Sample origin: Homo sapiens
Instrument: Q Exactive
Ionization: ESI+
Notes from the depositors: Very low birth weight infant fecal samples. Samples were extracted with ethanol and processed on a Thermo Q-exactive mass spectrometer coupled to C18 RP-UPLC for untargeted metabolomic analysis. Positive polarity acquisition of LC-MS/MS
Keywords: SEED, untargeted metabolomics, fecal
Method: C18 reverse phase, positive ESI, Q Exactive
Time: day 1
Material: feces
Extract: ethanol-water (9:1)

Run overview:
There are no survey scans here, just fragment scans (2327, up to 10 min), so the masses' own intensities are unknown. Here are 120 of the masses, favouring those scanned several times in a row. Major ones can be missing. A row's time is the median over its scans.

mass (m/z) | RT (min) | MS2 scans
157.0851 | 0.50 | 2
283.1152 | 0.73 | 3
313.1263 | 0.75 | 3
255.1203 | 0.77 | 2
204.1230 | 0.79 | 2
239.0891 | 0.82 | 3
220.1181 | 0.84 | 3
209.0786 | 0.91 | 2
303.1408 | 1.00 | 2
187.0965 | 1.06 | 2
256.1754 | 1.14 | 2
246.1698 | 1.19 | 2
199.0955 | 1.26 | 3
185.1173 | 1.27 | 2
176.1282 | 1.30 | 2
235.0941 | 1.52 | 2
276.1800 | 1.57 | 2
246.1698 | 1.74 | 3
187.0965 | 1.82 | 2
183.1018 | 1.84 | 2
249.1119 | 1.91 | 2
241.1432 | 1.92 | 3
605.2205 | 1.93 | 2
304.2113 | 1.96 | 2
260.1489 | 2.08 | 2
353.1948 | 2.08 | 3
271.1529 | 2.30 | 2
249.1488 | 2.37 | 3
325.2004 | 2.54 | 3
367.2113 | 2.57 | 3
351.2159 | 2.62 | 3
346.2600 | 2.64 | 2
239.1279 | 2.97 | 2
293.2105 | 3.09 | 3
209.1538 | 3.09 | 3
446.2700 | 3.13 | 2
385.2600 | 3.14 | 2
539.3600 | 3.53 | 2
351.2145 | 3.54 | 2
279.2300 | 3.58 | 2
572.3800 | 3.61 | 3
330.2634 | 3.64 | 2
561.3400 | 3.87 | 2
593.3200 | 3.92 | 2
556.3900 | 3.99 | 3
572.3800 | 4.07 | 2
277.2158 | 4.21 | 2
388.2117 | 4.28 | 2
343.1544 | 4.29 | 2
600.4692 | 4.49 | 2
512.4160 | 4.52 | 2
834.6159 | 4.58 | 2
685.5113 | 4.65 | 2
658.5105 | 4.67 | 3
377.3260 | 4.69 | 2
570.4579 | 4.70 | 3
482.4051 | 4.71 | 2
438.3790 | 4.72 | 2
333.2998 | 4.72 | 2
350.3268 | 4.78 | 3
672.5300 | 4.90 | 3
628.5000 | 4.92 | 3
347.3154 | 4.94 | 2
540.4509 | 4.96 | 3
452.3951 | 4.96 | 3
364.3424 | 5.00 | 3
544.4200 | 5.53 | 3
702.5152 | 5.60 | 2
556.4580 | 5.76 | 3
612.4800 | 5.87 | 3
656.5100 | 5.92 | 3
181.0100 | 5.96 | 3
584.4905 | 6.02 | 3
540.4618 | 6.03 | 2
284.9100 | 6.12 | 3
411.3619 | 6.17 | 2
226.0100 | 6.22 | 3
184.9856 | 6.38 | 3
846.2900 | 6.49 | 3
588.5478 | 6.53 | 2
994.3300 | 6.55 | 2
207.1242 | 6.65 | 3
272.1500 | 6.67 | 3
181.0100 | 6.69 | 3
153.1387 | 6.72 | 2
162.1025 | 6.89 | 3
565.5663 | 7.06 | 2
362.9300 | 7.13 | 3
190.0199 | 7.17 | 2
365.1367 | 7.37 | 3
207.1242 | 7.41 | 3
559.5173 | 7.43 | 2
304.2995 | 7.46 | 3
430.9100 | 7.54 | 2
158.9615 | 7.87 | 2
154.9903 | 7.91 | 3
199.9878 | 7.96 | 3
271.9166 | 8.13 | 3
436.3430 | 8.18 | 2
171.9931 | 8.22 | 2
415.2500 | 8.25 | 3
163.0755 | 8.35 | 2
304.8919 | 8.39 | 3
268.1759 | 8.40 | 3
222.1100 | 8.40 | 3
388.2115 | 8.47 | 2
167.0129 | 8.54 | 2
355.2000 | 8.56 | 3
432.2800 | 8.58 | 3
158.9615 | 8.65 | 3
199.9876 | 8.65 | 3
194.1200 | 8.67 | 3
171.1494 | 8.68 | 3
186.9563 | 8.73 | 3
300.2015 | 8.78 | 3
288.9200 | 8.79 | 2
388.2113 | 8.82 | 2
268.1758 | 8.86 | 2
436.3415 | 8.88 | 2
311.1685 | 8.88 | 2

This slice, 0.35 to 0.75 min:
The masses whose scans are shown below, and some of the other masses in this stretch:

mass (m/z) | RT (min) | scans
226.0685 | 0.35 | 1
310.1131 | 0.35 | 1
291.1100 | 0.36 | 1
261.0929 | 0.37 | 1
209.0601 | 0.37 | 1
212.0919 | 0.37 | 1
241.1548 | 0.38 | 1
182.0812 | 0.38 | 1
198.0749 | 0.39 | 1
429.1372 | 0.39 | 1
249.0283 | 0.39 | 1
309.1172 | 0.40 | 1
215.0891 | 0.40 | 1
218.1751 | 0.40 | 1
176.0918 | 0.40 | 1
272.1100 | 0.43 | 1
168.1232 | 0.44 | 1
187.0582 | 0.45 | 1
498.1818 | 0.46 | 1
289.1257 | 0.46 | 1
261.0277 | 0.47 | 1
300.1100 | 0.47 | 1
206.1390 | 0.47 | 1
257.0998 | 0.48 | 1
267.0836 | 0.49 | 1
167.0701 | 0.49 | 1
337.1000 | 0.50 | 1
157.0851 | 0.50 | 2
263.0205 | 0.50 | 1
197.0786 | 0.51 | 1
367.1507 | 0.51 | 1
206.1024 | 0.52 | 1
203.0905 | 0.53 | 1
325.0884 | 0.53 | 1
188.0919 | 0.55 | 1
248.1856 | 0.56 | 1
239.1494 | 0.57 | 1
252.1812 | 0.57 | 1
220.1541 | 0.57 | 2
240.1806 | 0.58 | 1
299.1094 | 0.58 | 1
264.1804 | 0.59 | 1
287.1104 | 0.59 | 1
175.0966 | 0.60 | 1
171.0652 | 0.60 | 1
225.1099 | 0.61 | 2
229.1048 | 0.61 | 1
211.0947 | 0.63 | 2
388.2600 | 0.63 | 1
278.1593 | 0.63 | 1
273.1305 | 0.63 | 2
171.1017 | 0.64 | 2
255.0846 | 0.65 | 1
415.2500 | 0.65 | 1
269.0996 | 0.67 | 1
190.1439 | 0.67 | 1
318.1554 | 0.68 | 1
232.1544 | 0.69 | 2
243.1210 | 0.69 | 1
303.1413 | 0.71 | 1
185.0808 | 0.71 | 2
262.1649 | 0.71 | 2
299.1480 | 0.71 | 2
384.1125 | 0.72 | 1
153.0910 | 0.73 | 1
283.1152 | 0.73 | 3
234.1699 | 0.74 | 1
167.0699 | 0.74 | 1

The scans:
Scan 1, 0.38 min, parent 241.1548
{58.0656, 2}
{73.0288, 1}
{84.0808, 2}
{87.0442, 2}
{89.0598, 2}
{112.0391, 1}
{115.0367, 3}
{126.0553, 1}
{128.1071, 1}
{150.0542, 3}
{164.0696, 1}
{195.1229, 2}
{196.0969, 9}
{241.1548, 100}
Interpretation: Tentative composition C12H21N2O3+.
Annotated peaks:
58.0656: C3H8N+
73.0288: C3H5O2+
84.0808: C5H10N+
87.0442: C4H7O2+
112.0391: C5H6NO2+
126.0553: C6H8NO2+
128.1071: C7H14NO+
196.0969: C10H14NO3+ loss of C2H7N
241.1548: C12H21N2O3+ precursor

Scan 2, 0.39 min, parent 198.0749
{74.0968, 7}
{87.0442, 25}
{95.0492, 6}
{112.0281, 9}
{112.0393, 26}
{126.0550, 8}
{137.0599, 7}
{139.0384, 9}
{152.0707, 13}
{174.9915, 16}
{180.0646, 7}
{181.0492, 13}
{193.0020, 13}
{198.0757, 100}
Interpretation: C9H12NO4+; most likely C9H11NO4 as [M+H]+. No structure assigned.
Annotated peaks:
87.0442: C4H7O2+
95.0492: C6H7O+
112.0393: C5H6NO2+ loss of C4H6O2
126.0550: C6H8NO2+ loss of C3H4O2
137.0599: C8H9O2+ loss of CH3NO2
139.0384: C7H7O3+ loss of C2H5NO
152.0707: C8H10NO2+ loss of CH2O2
181.0492: C9H9O4+ loss of NH3
198.0757: C9H12NO4+ precursor

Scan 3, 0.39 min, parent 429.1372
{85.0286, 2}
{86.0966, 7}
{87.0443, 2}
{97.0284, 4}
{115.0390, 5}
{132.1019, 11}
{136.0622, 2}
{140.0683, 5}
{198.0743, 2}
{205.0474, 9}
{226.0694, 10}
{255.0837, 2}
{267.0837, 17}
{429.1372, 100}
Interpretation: Losses from the precursor: C6H10O5 to 267.0837. By mass alone: 115.0390 C5H7O3+, 87.0443 C4H7O2+, 86.0966 C5H12N+, 85.0286 C4H5O2+. Possible markers: 86.0966 (leucine or isoleucine immonium). No formula scored well. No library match.

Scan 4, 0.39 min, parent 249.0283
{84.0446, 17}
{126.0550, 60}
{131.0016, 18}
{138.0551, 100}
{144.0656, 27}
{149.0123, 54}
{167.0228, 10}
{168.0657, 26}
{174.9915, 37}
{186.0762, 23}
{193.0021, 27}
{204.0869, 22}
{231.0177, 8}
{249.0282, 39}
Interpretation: By mass alone: 144.0656 C6H10NO3+, 84.0446 C4H6NO+. Possible markers: 84.0446 (glutamate or glutamine fragment). No formula scored well. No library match.

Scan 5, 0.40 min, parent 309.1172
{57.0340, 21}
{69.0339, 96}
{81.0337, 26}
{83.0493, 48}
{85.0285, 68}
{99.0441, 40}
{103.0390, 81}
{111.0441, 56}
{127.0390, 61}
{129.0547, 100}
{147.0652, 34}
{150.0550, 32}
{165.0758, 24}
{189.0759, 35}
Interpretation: Losses from the precursor: C6H10O5 to 147.0652, C6H12O6 to 129.0547. By mass alone: 103.0390 C4H7O3+, 85.0285 C4H5O2+, 83.0493 C5H7O+, 81.0337 C5H5O+, 69.0339 C4H5O+, 57.0340 C3H5O+. No formula scored well. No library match.

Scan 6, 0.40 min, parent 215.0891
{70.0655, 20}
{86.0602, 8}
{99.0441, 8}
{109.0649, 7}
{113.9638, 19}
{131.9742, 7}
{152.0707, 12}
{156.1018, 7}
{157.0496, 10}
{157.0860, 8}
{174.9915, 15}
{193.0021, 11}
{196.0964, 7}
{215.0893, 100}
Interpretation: By mass alone: 86.0602 C4H8NO+, 70.0655 C4H8N+. Possible markers: 70.0655 (proline immonium). No formula scored well. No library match.

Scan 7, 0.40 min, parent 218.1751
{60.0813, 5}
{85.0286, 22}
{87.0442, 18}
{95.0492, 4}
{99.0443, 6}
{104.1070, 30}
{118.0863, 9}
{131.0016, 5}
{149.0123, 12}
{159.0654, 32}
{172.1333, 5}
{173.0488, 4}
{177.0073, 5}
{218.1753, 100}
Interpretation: Tentative composition C11H24NO3+.
Annotated peaks:
60.0813: C3H10N+
85.0286: C4H5O2+
87.0442: C4H7O2+
95.0492: C6H7O+
99.0443: C5H7O2+
104.1070: C5H14NO+
118.0863: C5H12NO2+
172.1333: C9H18NO2+ loss of C2H6O
218.1753: C11H24NO3+ precursor

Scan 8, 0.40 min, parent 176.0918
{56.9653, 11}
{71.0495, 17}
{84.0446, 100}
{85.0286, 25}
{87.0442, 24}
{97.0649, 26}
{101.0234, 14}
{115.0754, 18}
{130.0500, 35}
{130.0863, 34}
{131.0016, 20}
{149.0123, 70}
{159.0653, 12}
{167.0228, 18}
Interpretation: Tentatively Poly(gamma-ethyl L-glutamate), CCOC(=O)CCC(N)C(=O)O (C7H13NO4, [M+H]+). Class: Carboxylic acids and derivatives.
Annotated peaks:
71.0495: C4H7O+
84.0446: C4H6NO+ loss of C3H8O3
85.0286: C4H5O2+ loss of C3H9NO2
87.0442: C4H7O2+ loss of C3H7NO2
97.0649: C6H9O+ loss of CH5NO3
101.0234: C4H5O3+ loss of C3H9NO
115.0754: C6H11O2+ loss of CH3NO2
130.0500: C5H8NO3+ loss of C2H6O
130.0863: C6H12NO2+ loss of CH2O2
159.0653: C7H11O4+ loss of NH3
Candidates for C7H13NO4 [M+H]+, with the chance of each:
Poly(gamma-ethyl L-glutamate), CCOC(=O)CCC(N)C(=O)O, p=0.58
other, p=0.42

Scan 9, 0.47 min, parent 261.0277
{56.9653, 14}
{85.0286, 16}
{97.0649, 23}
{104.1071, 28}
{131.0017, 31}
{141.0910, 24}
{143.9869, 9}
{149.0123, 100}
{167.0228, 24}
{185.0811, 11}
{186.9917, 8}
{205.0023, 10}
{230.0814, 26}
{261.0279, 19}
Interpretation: By mass alone: 85.0286 C4H5O2+. No formula scored well. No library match.

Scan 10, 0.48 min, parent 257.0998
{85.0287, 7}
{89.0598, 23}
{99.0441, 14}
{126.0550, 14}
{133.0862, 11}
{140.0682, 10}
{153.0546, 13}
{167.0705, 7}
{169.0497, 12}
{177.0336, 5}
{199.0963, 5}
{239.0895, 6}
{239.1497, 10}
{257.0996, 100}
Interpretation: Ion formula C10H18NaO6+; adduct and structure open. Another ion of the same compound would help confirm this.
Annotated peaks:
85.0287: C4H5O2+
89.0598: C4H9O2+
99.0441: C5H7O2+
133.0862: C6H13O3+
153.0546: C8H9O3+
167.0705: C9H11O3+
169.0497: C8H9O4+
199.0963: C10H15O4+
239.0895: C10H16NaO5+ loss of H2O
257.0996: C10H18NaO6+ precursor

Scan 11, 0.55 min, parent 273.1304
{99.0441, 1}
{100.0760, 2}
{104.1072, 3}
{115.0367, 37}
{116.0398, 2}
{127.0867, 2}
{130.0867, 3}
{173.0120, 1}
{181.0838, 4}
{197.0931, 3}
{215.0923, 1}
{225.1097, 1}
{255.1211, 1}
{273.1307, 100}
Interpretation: Tentative composition C11H22NaO6+.
Annotated peaks:
115.0367: C3H8NaO3+
181.0838: C8H14NaO3+ loss of C3H8O3
273.1307: C11H22NaO6+ precursor

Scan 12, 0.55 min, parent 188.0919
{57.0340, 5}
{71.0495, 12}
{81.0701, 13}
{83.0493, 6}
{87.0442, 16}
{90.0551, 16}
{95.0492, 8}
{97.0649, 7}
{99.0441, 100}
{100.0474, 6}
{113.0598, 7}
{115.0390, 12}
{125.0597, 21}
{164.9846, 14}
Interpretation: Tentatively 2-(4-oxopentanoylamino)propanoic acid, CC(=O)CCC(=O)NC(C)C(=O)O (C8H13NO4, [M+H]+).
Annotated peaks:
57.0340: C3H5O+
71.0495: C4H7O+
81.0701: C6H9+
83.0493: C5H7O+
87.0442: C4H7O2+
90.0551: C3H8NO2+ loss of C5H6O2
95.0492: C6H7O+ loss of C2H7NO3
97.0649: C6H9O+ loss of C2H5NO3
99.0441: C5H7O2+ loss of C3H7NO2
113.0598: C6H9O2+ loss of C2H5NO2
115.0390: C5H7O3+ loss of C3H7NO
125.0597: C7H9O2+ loss of CH5NO2
Candidates for C8H13NO4 [M+H]+, with the chance of each:
2-(4-oxopentanoylamino)propanoic acid, CC(=O)CCC(=O)NC(C)C(=O)O, p=0.58
other, p=0.42

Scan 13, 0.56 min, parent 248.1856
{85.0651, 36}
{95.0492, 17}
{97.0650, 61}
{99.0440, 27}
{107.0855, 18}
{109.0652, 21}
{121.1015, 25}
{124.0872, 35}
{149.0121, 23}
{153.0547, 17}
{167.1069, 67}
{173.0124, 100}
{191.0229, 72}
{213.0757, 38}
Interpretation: Ion formula C12H26NO4+; adduct and structure open. This scan alone may not settle the call.

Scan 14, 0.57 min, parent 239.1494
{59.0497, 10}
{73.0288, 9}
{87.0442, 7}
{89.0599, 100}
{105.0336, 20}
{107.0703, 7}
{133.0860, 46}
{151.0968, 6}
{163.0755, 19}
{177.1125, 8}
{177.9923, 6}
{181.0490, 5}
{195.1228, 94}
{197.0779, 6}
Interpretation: [M+H]+ of C10H22O6, probably pentaethylene glycol, OCCOCCOCCOCCOCCO. Class: Organooxygen compounds.
Annotated peaks:
59.0497: C3H7O+
73.0288: C3H5O2+
87.0442: C4H7O2+
89.0599: C4H9O2+ from *CCOCCO
105.0336: C7H5O+
107.0703: C4H11O3+ from *OCCOCCO
133.0860: C6H13O3+ from *CCOCCOCCO
151.0968: C6H15O4+ from *OCCOCCOCCO
177.1125: C8H17O4+ from *CCOCCOCCOCCO
195.1228: C8H19O5+ loss of C2H4O
Candidates for C10H22O6 [M+H]+, with the chance of each:
pentaethylene glycol, OCCOCCOCCOCCOCCO, p=0.83
other, p=0.17

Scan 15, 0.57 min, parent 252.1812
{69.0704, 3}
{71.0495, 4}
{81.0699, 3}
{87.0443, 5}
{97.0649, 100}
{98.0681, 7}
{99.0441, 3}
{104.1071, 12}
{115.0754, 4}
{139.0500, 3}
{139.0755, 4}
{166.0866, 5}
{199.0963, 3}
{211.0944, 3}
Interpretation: C11H26NO5+; most likely C11H22O5 as [M+NH4]+. No structure assigned.
Annotated peaks:
87.0443: C4H7O2+
97.0649: C6H9O+
115.0754: C6H11O2+

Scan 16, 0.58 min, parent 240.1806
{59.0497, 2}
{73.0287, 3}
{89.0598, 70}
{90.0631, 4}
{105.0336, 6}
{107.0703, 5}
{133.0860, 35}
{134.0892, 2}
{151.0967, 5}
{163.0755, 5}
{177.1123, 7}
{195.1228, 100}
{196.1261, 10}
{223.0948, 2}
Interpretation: [M+NH4]+ of C10H22O5, probably 3,6,9,12-Tetraoxatetradecan-1-ol, CCOCCOCCOCCOCCO. Class: Organooxygen compounds.
Annotated peaks:
89.0598: C4H9O2+
107.0703: C4H11O3+ from *OCCOCCO
151.0967: C6H15O4+ from *OCCOCCOCCO
177.1123: C8H17O4+
195.1228: C8H19O5+ loss of C2H7N
Candidates for C10H22O5 [M+NH4]+, with the chance of each:
3,6,9,12-Tetraoxatetradecan-1-ol, CCOCCOCCOCCOCCO, p=0.73
other, p=0.27

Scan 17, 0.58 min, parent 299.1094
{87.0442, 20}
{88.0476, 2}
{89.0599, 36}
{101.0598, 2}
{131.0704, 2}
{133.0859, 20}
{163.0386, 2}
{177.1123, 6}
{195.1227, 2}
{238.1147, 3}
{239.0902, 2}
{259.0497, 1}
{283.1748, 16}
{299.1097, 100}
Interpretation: By mass alone: 89.0599 C4H9O2+, 87.0442 C4H7O2+. Possible markers: 89.0599 (polyethylene glycol unit). Formula candidates: C12H20NaO7+ 0.22; C9H19N2O9+ 0.11. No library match.

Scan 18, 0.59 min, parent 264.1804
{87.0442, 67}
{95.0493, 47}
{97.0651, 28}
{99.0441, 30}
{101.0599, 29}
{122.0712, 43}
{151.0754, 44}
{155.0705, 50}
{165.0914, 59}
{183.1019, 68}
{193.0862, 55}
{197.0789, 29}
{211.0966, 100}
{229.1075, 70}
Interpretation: Tentative composition C12H26NO5+. Another ion of the same compound would help confirm this.
Annotated peaks:
87.0442: C4H7O2+
95.0493: C6H7O+
97.0651: C6H9O+
99.0441: C5H7O2+
101.0599: C5H9O2+
151.0754: C9H11O2+
165.0914: C10H13O2+
183.1019: C10H15O3+

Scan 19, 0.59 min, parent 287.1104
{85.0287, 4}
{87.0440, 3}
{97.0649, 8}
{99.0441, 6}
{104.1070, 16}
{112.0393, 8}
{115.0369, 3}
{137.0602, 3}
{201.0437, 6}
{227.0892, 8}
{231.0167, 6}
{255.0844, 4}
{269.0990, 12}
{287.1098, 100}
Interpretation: Tentative composition C11H20NaO7+.
Annotated peaks:
85.0287: C4H5O2+
87.0440: C4H7O2+
97.0649: C6H9O+
99.0441: C5H7O2+
115.0369: C3H8NaO3+
137.0602: C8H9O2+
227.0892: C9H16NaO5+ loss of C2H4O2
255.0844: C10H16NaO6+ loss of CH4O
269.0990: C11H18NaO6+ loss of H2O
287.1098: C11H20NaO7+ precursor

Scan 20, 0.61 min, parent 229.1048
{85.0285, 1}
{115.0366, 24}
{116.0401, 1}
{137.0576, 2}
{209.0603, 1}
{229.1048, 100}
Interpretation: Tentative composition C9H18NaO5+.
Annotated peaks:
85.0285: C4H5O2+
115.0366: C3H8NaO3+
137.0576: C6H10NaO2+ loss of C3H8O3
229.1048: C9H18NaO5+ precursor

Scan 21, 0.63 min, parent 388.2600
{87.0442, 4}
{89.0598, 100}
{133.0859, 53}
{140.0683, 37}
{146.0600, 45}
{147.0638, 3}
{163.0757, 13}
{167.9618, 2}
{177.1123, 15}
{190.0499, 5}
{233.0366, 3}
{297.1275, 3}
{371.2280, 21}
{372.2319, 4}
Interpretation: By mass alone: 89.0598 C4H9O2+. Possible markers: 89.0598 (polyethylene glycol unit). Formula candidates: C20H39NO4P+ 0.16. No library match.

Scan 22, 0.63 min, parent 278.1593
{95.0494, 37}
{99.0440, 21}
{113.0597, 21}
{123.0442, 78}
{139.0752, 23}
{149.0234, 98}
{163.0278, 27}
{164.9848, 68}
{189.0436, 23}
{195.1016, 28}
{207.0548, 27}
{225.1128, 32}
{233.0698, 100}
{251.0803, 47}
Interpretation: C12H24NO6+; most likely C12H20O6 as [M+NH4]+. No structure assigned.
Annotated peaks:
95.0494: C6H7O+
99.0440: C5H7O2+
113.0597: C6H9O2+
123.0442: C7H7O2+
139.0752: C8H11O2+
149.0234: C8H5O3+
195.1016: C11H15O3+
225.1128: C12H17O4+ loss of 2 H2O + NH3

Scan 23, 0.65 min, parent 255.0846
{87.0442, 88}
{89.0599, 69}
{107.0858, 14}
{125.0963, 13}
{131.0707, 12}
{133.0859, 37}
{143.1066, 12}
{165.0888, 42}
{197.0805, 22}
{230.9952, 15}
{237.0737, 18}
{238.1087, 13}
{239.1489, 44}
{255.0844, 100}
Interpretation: C10H16NaO6+; most likely C10H16O6 as [M+Na]+. No structure assigned. This scan alone may not settle the call.
Annotated peaks:
87.0442: C4H7O2+
89.0599: C4H9O2+
107.0858: C8H11+
125.0963: C8H13O+
131.0707: C6H11O3+
133.0859: C6H13O3+
143.1066: C8H15O2+
165.0888: C8H14NaO2+ loss of C2H2O4
197.0805: C10H13O4+
237.0737: C10H14NaO5+ loss of H2O
255.0844: C10H16NaO6+ precursor

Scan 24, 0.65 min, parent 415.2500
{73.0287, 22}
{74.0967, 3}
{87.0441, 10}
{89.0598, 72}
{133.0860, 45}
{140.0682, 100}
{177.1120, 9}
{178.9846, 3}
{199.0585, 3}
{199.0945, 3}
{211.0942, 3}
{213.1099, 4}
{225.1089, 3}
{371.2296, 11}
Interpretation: By mass alone: 89.0598 C4H9O2+, 87.0441 C4H7O2+, 73.0287 C3H5O2+. Possible markers: 89.0598 (polyethylene glycol unit). No formula scored well. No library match.

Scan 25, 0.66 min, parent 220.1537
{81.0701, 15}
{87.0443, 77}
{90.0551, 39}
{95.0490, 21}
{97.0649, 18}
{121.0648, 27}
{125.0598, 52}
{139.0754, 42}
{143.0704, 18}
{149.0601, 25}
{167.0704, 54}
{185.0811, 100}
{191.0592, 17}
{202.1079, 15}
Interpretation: Tentative composition C10H22NO4+. This scan alone may not settle the call.
Annotated peaks:
81.0701: C6H9+
87.0443: C4H7O2+
95.0490: C6H7O+
97.0649: C6H9O+
121.0648: C8H9O+
125.0598: C7H9O2+
139.0754: C8H11O2+
143.0704: C7H11O3+

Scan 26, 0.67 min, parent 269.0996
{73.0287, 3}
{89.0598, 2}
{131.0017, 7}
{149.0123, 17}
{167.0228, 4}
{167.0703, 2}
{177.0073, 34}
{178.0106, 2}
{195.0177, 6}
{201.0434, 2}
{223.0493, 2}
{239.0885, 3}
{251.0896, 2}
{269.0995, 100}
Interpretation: Tentative composition C11H18NaO6+. This scan alone may not settle the call.

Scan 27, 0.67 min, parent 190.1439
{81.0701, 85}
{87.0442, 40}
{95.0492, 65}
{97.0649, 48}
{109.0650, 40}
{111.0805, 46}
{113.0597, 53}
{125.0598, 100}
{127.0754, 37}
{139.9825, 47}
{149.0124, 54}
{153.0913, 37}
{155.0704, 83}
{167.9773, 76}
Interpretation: C9H20NO3+; most likely C9H16O3 as [M+NH4]+. No structure assigned.

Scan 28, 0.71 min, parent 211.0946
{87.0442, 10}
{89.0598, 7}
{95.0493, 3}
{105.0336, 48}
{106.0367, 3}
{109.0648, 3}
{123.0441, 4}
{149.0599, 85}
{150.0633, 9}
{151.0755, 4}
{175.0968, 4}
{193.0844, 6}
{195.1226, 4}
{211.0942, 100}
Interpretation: Tentative composition C9H16NaO4+. Another ion of the same compound would help confirm this.

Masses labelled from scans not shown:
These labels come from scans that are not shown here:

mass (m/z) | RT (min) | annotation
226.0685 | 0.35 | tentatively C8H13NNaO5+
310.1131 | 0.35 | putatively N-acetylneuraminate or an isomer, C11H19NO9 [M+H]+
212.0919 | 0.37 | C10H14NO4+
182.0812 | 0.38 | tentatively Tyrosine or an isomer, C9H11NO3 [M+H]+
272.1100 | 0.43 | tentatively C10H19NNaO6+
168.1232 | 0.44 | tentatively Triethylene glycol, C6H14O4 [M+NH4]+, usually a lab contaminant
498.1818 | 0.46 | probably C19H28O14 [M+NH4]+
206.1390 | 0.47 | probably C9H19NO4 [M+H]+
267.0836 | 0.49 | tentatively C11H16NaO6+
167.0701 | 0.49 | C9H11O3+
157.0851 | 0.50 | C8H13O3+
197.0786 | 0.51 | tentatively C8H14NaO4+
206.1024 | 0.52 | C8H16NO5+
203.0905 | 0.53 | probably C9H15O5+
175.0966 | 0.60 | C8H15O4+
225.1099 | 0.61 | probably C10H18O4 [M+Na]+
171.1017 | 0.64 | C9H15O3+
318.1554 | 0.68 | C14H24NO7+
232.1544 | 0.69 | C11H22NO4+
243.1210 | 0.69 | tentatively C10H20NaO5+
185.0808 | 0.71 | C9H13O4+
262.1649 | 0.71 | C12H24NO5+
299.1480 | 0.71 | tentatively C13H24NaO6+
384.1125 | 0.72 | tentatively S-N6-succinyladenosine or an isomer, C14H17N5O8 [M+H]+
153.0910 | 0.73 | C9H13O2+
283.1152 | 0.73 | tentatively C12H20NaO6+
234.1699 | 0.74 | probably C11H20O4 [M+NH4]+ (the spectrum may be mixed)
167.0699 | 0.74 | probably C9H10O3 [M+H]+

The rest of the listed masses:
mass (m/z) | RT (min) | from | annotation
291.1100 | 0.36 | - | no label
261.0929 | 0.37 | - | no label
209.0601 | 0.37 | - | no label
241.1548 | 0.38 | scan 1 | tentatively C12H21N2O3+
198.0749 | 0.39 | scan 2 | probably C9H11NO4 [M+H]+
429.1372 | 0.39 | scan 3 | no label
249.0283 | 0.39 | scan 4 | no label
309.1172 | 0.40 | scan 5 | no label
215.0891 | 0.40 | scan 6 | no label
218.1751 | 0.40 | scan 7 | tentatively C11H24NO3+
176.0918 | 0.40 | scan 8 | tentatively Poly(gamma-ethyl L-glutamate), C7H13NO4 [M+H]+
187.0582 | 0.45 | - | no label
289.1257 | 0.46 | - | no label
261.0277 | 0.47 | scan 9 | no label
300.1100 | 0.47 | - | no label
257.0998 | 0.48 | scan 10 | probably C10H18NaO6+
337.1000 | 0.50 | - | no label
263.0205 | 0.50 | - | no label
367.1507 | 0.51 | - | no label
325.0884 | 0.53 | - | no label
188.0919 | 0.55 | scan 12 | tentatively 2-(4-oxopentanoylamino)propanoic acid, C8H13NO4 [M+H]+
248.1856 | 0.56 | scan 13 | probably C12H26NO4+
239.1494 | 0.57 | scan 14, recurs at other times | likely pentaethylene glycol, C10H22O6 [M+H]+, usually a lab contaminant (perhaps background, or a peak's tail)
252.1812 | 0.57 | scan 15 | probably C11H22O5 [M+NH4]+
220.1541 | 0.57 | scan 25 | tentatively C10H22NO4+
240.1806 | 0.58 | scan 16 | likely 3,6,9,12-Tetraoxatetradecan-1-ol, C10H22O5 [M+NH4]+, usually a lab contaminant
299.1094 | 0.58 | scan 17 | no label
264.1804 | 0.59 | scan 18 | tentatively C12H26NO5+
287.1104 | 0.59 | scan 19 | tentatively C11H20NaO7+
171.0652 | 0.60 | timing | probably [M+H-NH3]+ of the molecule that gives 188.0919 (tentatively 2-(4-oxopentanoylamino)propanoic acid)
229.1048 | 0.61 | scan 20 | tentatively C9H18NaO5+
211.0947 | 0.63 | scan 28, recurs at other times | tentatively C9H16NaO4+ (perhaps background, or a peak's tail)
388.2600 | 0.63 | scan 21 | no label
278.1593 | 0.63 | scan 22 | probably C12H20O6 [M+NH4]+
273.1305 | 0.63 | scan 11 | tentatively C11H22NaO6+
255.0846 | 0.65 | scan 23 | probably C10H16O6 [M+Na]+
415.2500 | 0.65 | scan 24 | no label
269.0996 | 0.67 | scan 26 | tentatively C11H18NaO6+
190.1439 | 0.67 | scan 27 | probably C9H16O3 [M+NH4]+
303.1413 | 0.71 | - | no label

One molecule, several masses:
- At 0.55 min, 2 masses probably come from one molecule, tentatively 2-(4-oxopentanoylamino)propanoic acid (C8H13NO4): 188.0919 [M+H]+ and 171.0652 [M+H-NH3]+.